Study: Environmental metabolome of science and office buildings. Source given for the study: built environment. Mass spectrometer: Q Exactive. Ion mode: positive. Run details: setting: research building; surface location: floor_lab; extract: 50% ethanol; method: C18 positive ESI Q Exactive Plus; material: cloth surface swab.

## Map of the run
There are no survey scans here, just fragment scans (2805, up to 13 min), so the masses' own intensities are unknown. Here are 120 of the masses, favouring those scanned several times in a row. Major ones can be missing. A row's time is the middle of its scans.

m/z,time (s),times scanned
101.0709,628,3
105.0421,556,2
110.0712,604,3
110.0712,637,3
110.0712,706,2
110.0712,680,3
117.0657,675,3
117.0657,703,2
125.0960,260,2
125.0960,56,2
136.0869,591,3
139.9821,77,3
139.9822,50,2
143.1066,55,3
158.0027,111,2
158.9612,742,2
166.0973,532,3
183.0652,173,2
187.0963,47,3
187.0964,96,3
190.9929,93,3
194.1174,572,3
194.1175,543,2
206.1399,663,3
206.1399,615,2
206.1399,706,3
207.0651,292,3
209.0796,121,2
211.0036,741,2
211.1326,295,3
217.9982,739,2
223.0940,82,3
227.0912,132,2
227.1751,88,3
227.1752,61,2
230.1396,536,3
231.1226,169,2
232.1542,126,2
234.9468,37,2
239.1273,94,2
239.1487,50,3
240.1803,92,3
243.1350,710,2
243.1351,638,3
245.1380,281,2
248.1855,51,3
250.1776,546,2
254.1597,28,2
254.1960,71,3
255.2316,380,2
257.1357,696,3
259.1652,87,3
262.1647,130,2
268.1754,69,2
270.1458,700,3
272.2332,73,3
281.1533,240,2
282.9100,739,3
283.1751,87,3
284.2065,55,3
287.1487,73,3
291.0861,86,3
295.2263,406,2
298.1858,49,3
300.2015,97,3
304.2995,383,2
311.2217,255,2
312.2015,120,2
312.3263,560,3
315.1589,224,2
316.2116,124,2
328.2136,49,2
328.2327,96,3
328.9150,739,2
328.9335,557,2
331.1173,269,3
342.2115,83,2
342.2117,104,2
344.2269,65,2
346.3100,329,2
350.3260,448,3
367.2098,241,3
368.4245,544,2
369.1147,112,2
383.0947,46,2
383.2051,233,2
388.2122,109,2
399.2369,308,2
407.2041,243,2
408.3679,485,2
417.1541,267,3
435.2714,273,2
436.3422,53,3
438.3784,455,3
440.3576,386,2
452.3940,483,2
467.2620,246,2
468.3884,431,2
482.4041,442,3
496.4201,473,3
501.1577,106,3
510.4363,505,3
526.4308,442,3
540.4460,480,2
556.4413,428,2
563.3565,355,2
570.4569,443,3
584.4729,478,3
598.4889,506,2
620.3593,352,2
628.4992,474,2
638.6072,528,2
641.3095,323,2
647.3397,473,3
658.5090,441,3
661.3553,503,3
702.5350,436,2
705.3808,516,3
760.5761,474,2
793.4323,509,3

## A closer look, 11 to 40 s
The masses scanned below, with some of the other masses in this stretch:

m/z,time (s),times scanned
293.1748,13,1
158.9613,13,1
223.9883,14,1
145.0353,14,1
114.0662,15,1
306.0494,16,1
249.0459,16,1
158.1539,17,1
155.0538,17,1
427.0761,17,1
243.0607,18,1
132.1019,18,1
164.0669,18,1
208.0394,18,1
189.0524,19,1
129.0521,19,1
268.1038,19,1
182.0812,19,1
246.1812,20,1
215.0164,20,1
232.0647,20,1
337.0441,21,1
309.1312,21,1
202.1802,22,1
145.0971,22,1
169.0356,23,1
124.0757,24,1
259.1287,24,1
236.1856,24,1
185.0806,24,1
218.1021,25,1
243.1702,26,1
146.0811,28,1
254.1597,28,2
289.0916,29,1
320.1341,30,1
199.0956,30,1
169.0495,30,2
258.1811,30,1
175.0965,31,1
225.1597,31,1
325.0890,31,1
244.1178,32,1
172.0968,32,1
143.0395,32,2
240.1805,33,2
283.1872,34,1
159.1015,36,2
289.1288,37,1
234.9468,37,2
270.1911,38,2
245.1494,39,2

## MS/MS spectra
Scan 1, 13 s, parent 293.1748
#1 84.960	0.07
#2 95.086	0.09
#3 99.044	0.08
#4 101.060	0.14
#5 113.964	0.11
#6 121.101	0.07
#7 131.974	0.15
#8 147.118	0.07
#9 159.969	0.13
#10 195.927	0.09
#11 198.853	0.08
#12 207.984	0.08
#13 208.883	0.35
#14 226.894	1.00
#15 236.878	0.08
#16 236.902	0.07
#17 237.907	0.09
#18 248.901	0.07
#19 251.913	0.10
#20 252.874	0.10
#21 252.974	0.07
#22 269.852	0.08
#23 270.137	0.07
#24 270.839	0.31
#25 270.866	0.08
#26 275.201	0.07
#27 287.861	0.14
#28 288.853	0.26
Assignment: Low-mass fragments fit 121.101 C9H13+, 101.060 C5H9O2+, 99.044 C5H7O2+, 95.086 C7H11+. Formula: undetermined. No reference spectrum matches.

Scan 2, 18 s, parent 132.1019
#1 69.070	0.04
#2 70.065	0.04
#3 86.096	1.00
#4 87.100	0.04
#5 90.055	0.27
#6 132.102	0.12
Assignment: Tentatively Leucine, CC(C)CC(N)C(=O)O or a related isomer (C6H13NO2, [M+H]+). Estimated probability 0.55.
Peaks: 69.070 = C5H9+ (CH5NO2 lost) | 70.065 = C4H8N+ (C2H6O2 lost) | 86.096 = C5H12N+ (CH2O2 lost) | 90.055 = C3H8NO2+ (C3H6 lost) | 132.102 = C6H14NO2+ (precursor)

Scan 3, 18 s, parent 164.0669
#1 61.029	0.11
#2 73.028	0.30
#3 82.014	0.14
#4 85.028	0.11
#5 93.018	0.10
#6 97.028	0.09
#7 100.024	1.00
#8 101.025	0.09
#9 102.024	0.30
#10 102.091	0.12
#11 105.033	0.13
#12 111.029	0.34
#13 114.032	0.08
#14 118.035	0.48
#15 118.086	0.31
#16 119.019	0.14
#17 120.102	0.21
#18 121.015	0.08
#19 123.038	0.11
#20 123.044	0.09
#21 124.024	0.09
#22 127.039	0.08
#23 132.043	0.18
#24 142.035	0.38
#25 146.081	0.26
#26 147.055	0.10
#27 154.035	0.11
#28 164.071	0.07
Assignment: Low-mass fragments fit 97.028 C5H5O2+, 85.028 C4H5O2+, 73.028 C3H5O2+, 61.029 C2H5O2+. Formula: undetermined. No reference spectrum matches.

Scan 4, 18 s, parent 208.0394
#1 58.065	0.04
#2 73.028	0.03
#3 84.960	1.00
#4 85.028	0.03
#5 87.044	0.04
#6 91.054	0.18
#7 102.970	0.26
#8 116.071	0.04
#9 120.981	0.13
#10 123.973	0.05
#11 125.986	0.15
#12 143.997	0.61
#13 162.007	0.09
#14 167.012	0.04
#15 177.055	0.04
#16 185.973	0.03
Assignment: Probably not a sample metabolite as such: calcium adduct ion, CaC7H10N3O2+. Estimated probability 0.80.

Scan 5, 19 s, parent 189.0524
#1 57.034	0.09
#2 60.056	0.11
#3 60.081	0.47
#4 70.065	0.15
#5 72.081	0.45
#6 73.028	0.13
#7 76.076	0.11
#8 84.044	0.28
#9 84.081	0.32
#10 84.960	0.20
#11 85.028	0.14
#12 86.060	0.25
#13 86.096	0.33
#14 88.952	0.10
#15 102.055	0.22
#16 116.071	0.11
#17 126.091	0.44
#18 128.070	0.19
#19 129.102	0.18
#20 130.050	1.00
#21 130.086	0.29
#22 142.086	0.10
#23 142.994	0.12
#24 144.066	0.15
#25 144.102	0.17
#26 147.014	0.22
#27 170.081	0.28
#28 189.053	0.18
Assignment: Low-mass fragments fit 130.050 C5H8NO3+, 102.055 C4H8NO2+, 86.060 C4H8NO+, 85.028 C4H5O2+, 84.081 C5H10N+, 84.044 C4H6NO+, 73.028 C3H5O2+, 72.081 C4H10N+, 70.065 C4H8N+, 60.081 C3H10N+, 57.034 C3H5O+. Commonly read as 84.081 (lysine or pipecolate immonium), 84.044 (glutamate or glutamine fragment), 70.065 (proline immonium), though other structures fit. Formula: undetermined. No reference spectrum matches.

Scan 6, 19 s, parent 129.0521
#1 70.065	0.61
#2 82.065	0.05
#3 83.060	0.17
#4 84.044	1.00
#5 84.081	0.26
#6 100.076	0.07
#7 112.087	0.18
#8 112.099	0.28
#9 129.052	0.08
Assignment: Low-mass fragments fit 84.044 C4H6NO+, 83.060 C4H7N2+. Commonly read as 84.044 (glutamate or glutamine fragment), though other structures fit. Formula: undetermined. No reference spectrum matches.

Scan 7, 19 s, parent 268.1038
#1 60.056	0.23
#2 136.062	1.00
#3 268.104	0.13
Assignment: Tentatively Adenosine, Nc1ncnc2c1ncn2C1OC(CO)C(O)C1O or a related isomer (C10H13N5O4, [M+H]+). Estimated probability 0.52.
Chance of each structure for C10H13N5O4 [M+H]+: Adenosine, Nc1ncnc2c1ncn2C1OC(CO)C(O)C1O: 0.36 | 2-(6-aminopurin-9-yl)-5-methoxyoxolane-3,4-diol, COC1OC(n2cnc3c(N)ncnc32)C(O)C1O: 0.03 | none of these: 0.61
Peaks: 136.062 = C5H6N5+ | 268.104 = C10H14N5O4+ (precursor)

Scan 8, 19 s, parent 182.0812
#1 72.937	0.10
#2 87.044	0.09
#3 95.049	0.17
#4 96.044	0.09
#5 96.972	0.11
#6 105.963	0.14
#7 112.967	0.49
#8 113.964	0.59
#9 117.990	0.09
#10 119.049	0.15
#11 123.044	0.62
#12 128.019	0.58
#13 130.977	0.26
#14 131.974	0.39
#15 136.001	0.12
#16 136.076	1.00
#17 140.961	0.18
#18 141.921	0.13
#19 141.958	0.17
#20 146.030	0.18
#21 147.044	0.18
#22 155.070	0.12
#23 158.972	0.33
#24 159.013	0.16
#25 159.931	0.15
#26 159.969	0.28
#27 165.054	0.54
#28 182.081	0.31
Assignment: [M+H]+ of C9H11NO3, probably Tyrosine, NC(Cc1ccc(O)cc1)C(=O)O. Much of the strong signal is not assigned to this ion.

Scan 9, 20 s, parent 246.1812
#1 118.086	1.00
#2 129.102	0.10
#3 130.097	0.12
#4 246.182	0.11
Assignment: Tentative composition C11H24N3O3+. This spectrum alone may not be enough to confirm it. Estimated probability 0.58.
Chance of each structure for C11H23N3O3 [M+H]+: Lysylvaline, CC(C)C(NC(=O)C(N)CCCCN)C(=O)O: 0.13 | none of these: 0.87
Peaks: 118.086 = C5H12NO2+ | 129.102 = C6H13N2O+ | 130.097 = C5H12N3O+ | 246.182 = C11H24N3O3+ (precursor)

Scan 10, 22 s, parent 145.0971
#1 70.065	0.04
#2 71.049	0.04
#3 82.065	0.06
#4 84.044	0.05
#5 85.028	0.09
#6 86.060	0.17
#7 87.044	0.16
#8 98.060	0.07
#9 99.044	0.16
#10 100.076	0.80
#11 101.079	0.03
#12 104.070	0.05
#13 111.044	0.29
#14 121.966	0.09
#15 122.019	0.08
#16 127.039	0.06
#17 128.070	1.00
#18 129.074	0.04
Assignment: Ion formula C6H13N2O2+; adduct and structure open. Estimated probability 1.00. Class: Fatty Acyls.
Peaks: 82.065 = C5H8N+ (CH5NO2 lost) | 84.044 = C4H6NO+ (C2H7NO lost) | 85.028 = C4H5O2+ (C2H8N2 lost) | 86.060 = C4H8NO+ (C2H5NO lost) | 87.044 = C4H7O2+ (C2H6N2 lost) | 98.060 = C5H8NO+ (CH5NO lost) | 99.044 = C5H7O2+ (CH6N2 lost) | 100.076 = C5H10NO+ (CH3NO lost) | 104.070 = C4H10NO2+ (C2H3N lost) | 128.070 = C6H10NO2+ (NH3 lost)

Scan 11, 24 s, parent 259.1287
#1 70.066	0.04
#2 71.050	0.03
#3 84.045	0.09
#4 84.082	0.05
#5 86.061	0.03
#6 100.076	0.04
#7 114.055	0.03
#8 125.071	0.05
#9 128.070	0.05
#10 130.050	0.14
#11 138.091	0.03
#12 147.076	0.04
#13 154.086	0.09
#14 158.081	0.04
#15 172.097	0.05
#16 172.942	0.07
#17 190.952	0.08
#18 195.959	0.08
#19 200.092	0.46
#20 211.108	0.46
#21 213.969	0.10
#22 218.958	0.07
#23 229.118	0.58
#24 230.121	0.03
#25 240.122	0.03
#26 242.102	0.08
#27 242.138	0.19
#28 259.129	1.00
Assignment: Tentative composition C11H19N2O5+. Estimated probability 0.83.
Peaks: 100.076 = C5H10NO+ | 114.055 = C5H8NO2+ | 125.071 = C6H9N2O+ | 128.070 = C6H10NO2+ | 130.050 = C5H8NO3+ | 138.091 = C8H12NO+ | 147.076 = C5H11N2O3+ | 154.086 = C8H12NO2+ | 158.081 = C7H12NO3+ | 172.097 = C8H14NO3+ (C3H5NO2 lost) | 200.092 = C9H14NO4+ (C2H5NO lost) | 211.108 = C10H15N2O3+ (CH4O2 lost) | 229.118 = C10H17N2O4+ (CH2O lost) | 242.102 = C11H16NO5+ (NH3 lost) | 259.129 = C11H19N2O5+ (precursor)

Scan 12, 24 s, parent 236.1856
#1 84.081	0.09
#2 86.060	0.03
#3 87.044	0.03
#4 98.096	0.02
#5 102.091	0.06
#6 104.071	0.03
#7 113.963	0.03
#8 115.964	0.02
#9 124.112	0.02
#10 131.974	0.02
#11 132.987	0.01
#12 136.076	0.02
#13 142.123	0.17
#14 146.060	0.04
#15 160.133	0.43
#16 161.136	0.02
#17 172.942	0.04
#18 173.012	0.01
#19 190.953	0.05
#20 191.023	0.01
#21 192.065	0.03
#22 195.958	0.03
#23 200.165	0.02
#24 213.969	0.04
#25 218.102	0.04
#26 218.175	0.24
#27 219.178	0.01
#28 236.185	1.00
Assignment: Likely formula C11H25NO4 ([M+H]+, ion C11H26NO4+). Estimated probability 0.91. Class: Organooxygen compounds.
Peaks: 84.081 = C5H10N+ | 86.060 = C4H8NO+ | 87.044 = C4H7O2+ | 102.091 = C5H12NO+ | 104.071 = C4H10NO2+ | 124.112 = C8H14N+ | 142.123 = C8H16NO+ | 160.133 = C8H18NO2+ (C3H8O2 lost) | 200.165 = C11H22NO2+ (2 H2O lost) | 218.175 = C11H24NO3+ (H2O lost) | 236.185 = C11H26NO4+ (precursor)

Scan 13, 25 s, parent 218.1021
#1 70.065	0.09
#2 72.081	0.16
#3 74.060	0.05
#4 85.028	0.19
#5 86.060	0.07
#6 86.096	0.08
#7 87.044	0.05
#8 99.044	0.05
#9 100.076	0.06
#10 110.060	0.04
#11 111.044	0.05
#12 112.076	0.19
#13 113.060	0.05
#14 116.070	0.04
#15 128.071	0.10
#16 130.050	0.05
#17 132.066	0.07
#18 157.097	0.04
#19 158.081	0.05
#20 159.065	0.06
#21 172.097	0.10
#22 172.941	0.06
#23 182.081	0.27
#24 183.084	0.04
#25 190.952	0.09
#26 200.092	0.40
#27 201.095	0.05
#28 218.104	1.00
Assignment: Likely formula C9H15NO5 ([M+H]+, ion C9H16NO5+). Estimated probability 0.84.
Peaks: 70.065 = C4H8N+ | 72.081 = C4H10N+ | 74.060 = C3H8NO+ | 85.028 = C4H5O2+ | 86.060 = C4H8NO+ | 86.096 = C5H12N+ | 87.044 = C4H7O2+ | 99.044 = C5H7O2+ | 100.076 = C5H10NO+ | 110.060 = C6H8NO+ | 111.044 = C6H7O2+ | 112.076 = C6H10NO+ | 113.060 = C6H9O2+ | 116.070 = C5H10NO2+ | 128.071 = C6H10NO2+ (C3H6O3 lost) | 130.050 = C5H8NO3+ (C4H8O2 lost) | 132.066 = C5H10NO3+ (C4H6O2 lost) | 158.081 = C7H12NO3+ (C2H4O2 lost) | 159.065 = C7H11O4+ (C2H5NO lost) | 172.097 = C8H14NO3+ (CH2O2 lost) | 182.081 = C9H12NO3+ (2 H2O lost) | 200.092 = C9H14NO4+ (H2O lost) | 218.104 = C9H16NO5+ (precursor)

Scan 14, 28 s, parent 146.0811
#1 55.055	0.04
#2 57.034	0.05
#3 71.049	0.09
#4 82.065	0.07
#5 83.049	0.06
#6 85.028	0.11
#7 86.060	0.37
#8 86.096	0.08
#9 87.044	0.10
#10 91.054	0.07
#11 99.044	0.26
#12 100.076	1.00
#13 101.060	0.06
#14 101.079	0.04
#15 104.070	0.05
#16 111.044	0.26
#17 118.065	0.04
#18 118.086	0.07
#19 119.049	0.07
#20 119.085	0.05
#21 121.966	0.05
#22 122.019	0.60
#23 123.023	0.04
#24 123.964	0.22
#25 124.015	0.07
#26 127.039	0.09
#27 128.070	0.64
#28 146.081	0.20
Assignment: Likely formula C6H11NO3 ([M+H]+, ion C6H12NO3+). Estimated probability 0.93.
Peaks: 55.055 = C4H7+ (C2H5NO3 lost) | 57.034 = C3H5O+ (C3H7NO2 lost) | 71.049 = C4H7O+ (C2H5NO2 lost) | 82.065 = C5H8N+ (CH2O2 + H2O lost) | 83.049 = C5H7O+ (CH5NO2 lost) | 85.028 = C4H5O2+ (C2H7NO lost) | 86.060 = C4H8NO+ (C2H4O2 lost) | 87.044 = C4H7O2+ (C2H5NO lost) | 99.044 = C5H7O2+ (CH5NO lost) | 100.076 = C5H10NO+ (CH2O2 lost) | 101.060 = C5H9O2+ (CH3NO lost) | 104.070 = C4H10NO2+ (C2H2O lost) | 111.044 = C6H7O2+ (H2O + NH3 lost) | 118.086 = C5H12NO2+ (CO lost) | 128.070 = C6H10NO2+ (H2O lost) | 146.081 = C6H12NO3+ (precursor)

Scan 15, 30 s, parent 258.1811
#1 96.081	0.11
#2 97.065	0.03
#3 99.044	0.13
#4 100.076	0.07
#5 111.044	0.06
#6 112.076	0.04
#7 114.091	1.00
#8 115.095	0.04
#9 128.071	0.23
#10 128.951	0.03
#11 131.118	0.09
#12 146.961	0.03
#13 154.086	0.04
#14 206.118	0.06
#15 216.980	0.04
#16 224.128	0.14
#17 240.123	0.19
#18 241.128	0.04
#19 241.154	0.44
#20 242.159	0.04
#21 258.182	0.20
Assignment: Likely formula C12H23N3O3 ([M+H]+, ion C12H24N3O3+). Estimated probability 0.93.
Chance of each structure for C12H23N3O3 [M+H]+: NC(=O)CCCCCNC(=O)CCCCC(N)=O (in silico): 0.18 | none of these: 0.82
Peaks: 96.081 = C6H10N+ | 99.044 = C5H7O2+ | 100.076 = C5H10NO+ | 111.044 = C6H7O2+ | 112.076 = C6H10NO+ | 114.091 = C6H12NO+ | 128.071 = C6H10NO2+ | 131.118 = C6H15N2O+ | 154.086 = C8H12NO2+ | 241.154 = C12H21N2O3+ (NH3 lost) | 258.182 = C12H24N3O3+ (precursor)

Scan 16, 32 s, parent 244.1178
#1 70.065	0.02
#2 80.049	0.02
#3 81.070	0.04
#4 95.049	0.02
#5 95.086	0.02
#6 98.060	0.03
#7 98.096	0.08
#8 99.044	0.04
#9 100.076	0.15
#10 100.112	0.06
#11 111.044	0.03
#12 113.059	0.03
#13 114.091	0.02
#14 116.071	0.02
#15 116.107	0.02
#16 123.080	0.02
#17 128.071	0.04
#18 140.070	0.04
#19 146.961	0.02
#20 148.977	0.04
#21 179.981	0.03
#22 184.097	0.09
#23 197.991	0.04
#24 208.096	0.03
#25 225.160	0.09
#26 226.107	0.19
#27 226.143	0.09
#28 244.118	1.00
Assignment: Likely formula C11H17NO5 ([M+H]+, ion C11H18NO5+). Estimated probability 0.72.
Peaks: 70.065 = C4H8N+ | 80.049 = C5H6N+ | 81.070 = C6H9+ | 95.049 = C6H7O+ | 95.086 = C7H11+ | 98.060 = C5H8NO+ | 98.096 = C6H12N+ | 99.044 = C5H7O2+ | 100.076 = C5H10NO+ | 100.112 = C6H14N+ | 111.044 = C6H7O2+ | 113.059 = C6H9O2+ | 114.091 = C6H12NO+ | 116.071 = C5H10NO2+ | 116.107 = C6H14NO+ | 123.080 = C8H11O+ | 128.071 = C6H10NO2+ | 140.070 = C7H10NO2+ | 184.097 = C9H14NO3+ (C2H4O2 lost) | 208.096 = C11H14NO3+ (2 H2O lost) | 226.107 = C11H16NO4+ (H2O lost) | 244.118 = C11H18NO5+ (precursor)

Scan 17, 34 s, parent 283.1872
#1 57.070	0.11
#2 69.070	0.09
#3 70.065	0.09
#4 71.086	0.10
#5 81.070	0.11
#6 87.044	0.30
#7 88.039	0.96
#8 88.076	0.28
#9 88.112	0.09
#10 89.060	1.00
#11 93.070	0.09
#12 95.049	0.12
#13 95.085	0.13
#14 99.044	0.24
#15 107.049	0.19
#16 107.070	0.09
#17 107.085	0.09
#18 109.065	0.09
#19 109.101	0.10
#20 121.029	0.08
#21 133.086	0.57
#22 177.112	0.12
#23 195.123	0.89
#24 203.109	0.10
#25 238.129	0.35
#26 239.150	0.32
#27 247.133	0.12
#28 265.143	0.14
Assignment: Losses from the precursor: C2H7N to 238.129. Low-mass fragments fit 133.086 C6H13O3+, 107.070 C4H11O3+, 89.060 C4H9O2+, 88.112 C5H14N+, 88.076 C4H10NO+, 87.044 C4H7O2+, 81.070 C6H9+, 71.086 C5H11+, 70.065 C4H8N+, 69.070 C5H9+, 57.070 C4H9+. Commonly read as 133.086 (polyethylene glycol unit), 89.060 (polyethylene glycol unit), though other structures fit. Formula: undetermined. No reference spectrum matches.

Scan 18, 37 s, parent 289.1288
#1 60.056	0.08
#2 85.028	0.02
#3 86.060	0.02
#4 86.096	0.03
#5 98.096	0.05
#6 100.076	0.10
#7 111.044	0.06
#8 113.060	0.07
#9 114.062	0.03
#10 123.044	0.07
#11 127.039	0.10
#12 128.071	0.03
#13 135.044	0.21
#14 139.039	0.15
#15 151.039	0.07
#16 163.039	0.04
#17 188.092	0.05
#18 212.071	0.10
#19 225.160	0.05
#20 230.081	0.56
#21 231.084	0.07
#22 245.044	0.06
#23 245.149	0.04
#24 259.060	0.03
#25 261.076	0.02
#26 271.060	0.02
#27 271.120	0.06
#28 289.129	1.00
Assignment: Likely formula C14H16N4O3 ([M+H]+, ion C14H17N4O3+). Estimated probability 0.72.
Peaks: 86.096 = C5H12N+ | 98.096 = C6H12N+ | 100.076 = C5H10NO+ | 111.044 = C6H7O2+ | 113.060 = C6H9O2+ | 123.044 = C7H7O2+ | 127.039 = C6H7O3+ | 128.071 = C6H10NO2+ | 135.044 = C8H7O2+ | 139.039 = C7H7O3+ | 151.039 = C8H7O3+ | 163.039 = C9H7O3+ | 212.071 = C13H10NO2+ (CH7N3O lost) | 230.081 = C13H12NO3+ (CH5N3 lost) | 289.129 = C14H17N4O3+ (precursor)

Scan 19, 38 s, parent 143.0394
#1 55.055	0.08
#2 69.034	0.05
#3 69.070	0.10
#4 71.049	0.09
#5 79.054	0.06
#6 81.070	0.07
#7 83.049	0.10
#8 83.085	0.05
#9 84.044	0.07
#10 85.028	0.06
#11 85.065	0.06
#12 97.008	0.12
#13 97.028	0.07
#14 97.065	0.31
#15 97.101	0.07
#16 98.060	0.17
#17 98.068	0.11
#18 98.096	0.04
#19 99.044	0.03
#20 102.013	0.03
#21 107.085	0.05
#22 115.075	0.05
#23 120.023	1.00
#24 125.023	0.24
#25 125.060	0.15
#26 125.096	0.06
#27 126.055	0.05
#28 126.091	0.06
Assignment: Low-mass fragments fit 98.060 C5H8NO+, 97.065 C6H9O+, 84.044 C4H6NO+, 83.049 C5H7O+, 81.070 C6H9+, 79.054 C6H7+, 71.049 C4H7O+, 69.070 C5H9+, 69.034 C4H5O+. Formula: undetermined. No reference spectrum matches.

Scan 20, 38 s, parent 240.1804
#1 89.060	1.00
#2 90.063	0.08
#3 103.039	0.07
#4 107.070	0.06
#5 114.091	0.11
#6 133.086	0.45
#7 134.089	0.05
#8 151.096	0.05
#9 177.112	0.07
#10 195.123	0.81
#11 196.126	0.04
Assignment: [M+NH4]+ of C10H22O5, probably 3,6,9,12-Tetraoxatetradecan-1-ol, CCOCCOCCOCCOCCO. Estimated probability 0.72.
Chance of each structure for C10H22O5 [M+NH4]+: 3,6,9,12-Tetraoxatetradecan-1-ol, CCOCCOCCOCCOCCO: 0.72 | none of these: 0.28
Peaks: 89.060 = C4H9O2+ | 103.039 = C4H7O3+ | 107.070 = C4H11O3+ from *OCCOCCO | 151.096 = C6H15O4+ from *OCCOCCOCCO | 177.112 = C8H17O4+ | 195.123 = C8H19O5+ (C2H7N lost)

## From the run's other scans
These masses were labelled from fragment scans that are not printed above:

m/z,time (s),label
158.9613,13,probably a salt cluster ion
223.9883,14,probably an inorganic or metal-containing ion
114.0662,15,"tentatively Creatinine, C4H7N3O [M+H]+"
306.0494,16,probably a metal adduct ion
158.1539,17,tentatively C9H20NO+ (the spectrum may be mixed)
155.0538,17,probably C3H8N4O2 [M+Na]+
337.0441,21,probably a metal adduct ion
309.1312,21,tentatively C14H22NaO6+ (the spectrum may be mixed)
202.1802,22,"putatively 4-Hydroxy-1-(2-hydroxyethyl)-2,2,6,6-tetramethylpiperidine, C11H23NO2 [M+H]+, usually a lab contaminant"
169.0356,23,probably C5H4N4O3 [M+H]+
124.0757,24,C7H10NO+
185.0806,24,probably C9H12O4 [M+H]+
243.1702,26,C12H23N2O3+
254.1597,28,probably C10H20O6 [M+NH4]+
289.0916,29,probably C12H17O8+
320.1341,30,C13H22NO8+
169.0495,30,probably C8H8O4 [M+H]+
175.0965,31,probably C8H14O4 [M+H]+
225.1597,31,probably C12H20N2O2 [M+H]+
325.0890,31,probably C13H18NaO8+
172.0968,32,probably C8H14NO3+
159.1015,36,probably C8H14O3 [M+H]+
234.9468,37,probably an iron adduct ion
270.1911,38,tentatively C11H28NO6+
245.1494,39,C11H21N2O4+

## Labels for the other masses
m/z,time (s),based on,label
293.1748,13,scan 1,unlabelled
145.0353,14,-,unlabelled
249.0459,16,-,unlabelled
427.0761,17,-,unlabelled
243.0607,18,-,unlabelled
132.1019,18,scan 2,"tentatively Leucine or an isomer, C6H13NO2 [M+H]+"
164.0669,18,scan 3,unlabelled
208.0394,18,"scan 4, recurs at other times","probably a calcium adduct ion (perhaps background, or a peak's tail)"
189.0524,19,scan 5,unlabelled
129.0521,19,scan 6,unlabelled
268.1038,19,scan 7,"tentatively Adenosine or an isomer, C10H13N5O4 [M+H]+"
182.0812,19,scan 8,"likely Tyrosine, C9H11NO3 [M+H]+ (the spectrum may be mixed)"
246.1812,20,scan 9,tentatively C11H24N3O3+
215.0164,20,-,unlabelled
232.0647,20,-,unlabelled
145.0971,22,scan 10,C6H13N2O2+
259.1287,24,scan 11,tentatively C11H19N2O5+
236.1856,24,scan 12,probably C11H25NO4 [M+H]+
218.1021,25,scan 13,probably C9H15NO5 [M+H]+
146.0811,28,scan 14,probably C6H11NO3 [M+H]+
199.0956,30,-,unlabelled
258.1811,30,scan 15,probably C12H23N3O3 [M+H]+
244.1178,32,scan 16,probably C11H17NO5 [M+H]+
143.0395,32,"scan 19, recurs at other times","unlabelled (perhaps background, or a peak's tail)"
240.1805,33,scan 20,"likely 3,6,9,12-Tetraoxatetradecan-1-ol, C10H22O5 [M+NH4]+, usually a lab contaminant"
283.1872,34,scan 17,unlabelled
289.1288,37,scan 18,probably C14H16N4O3 [M+H]+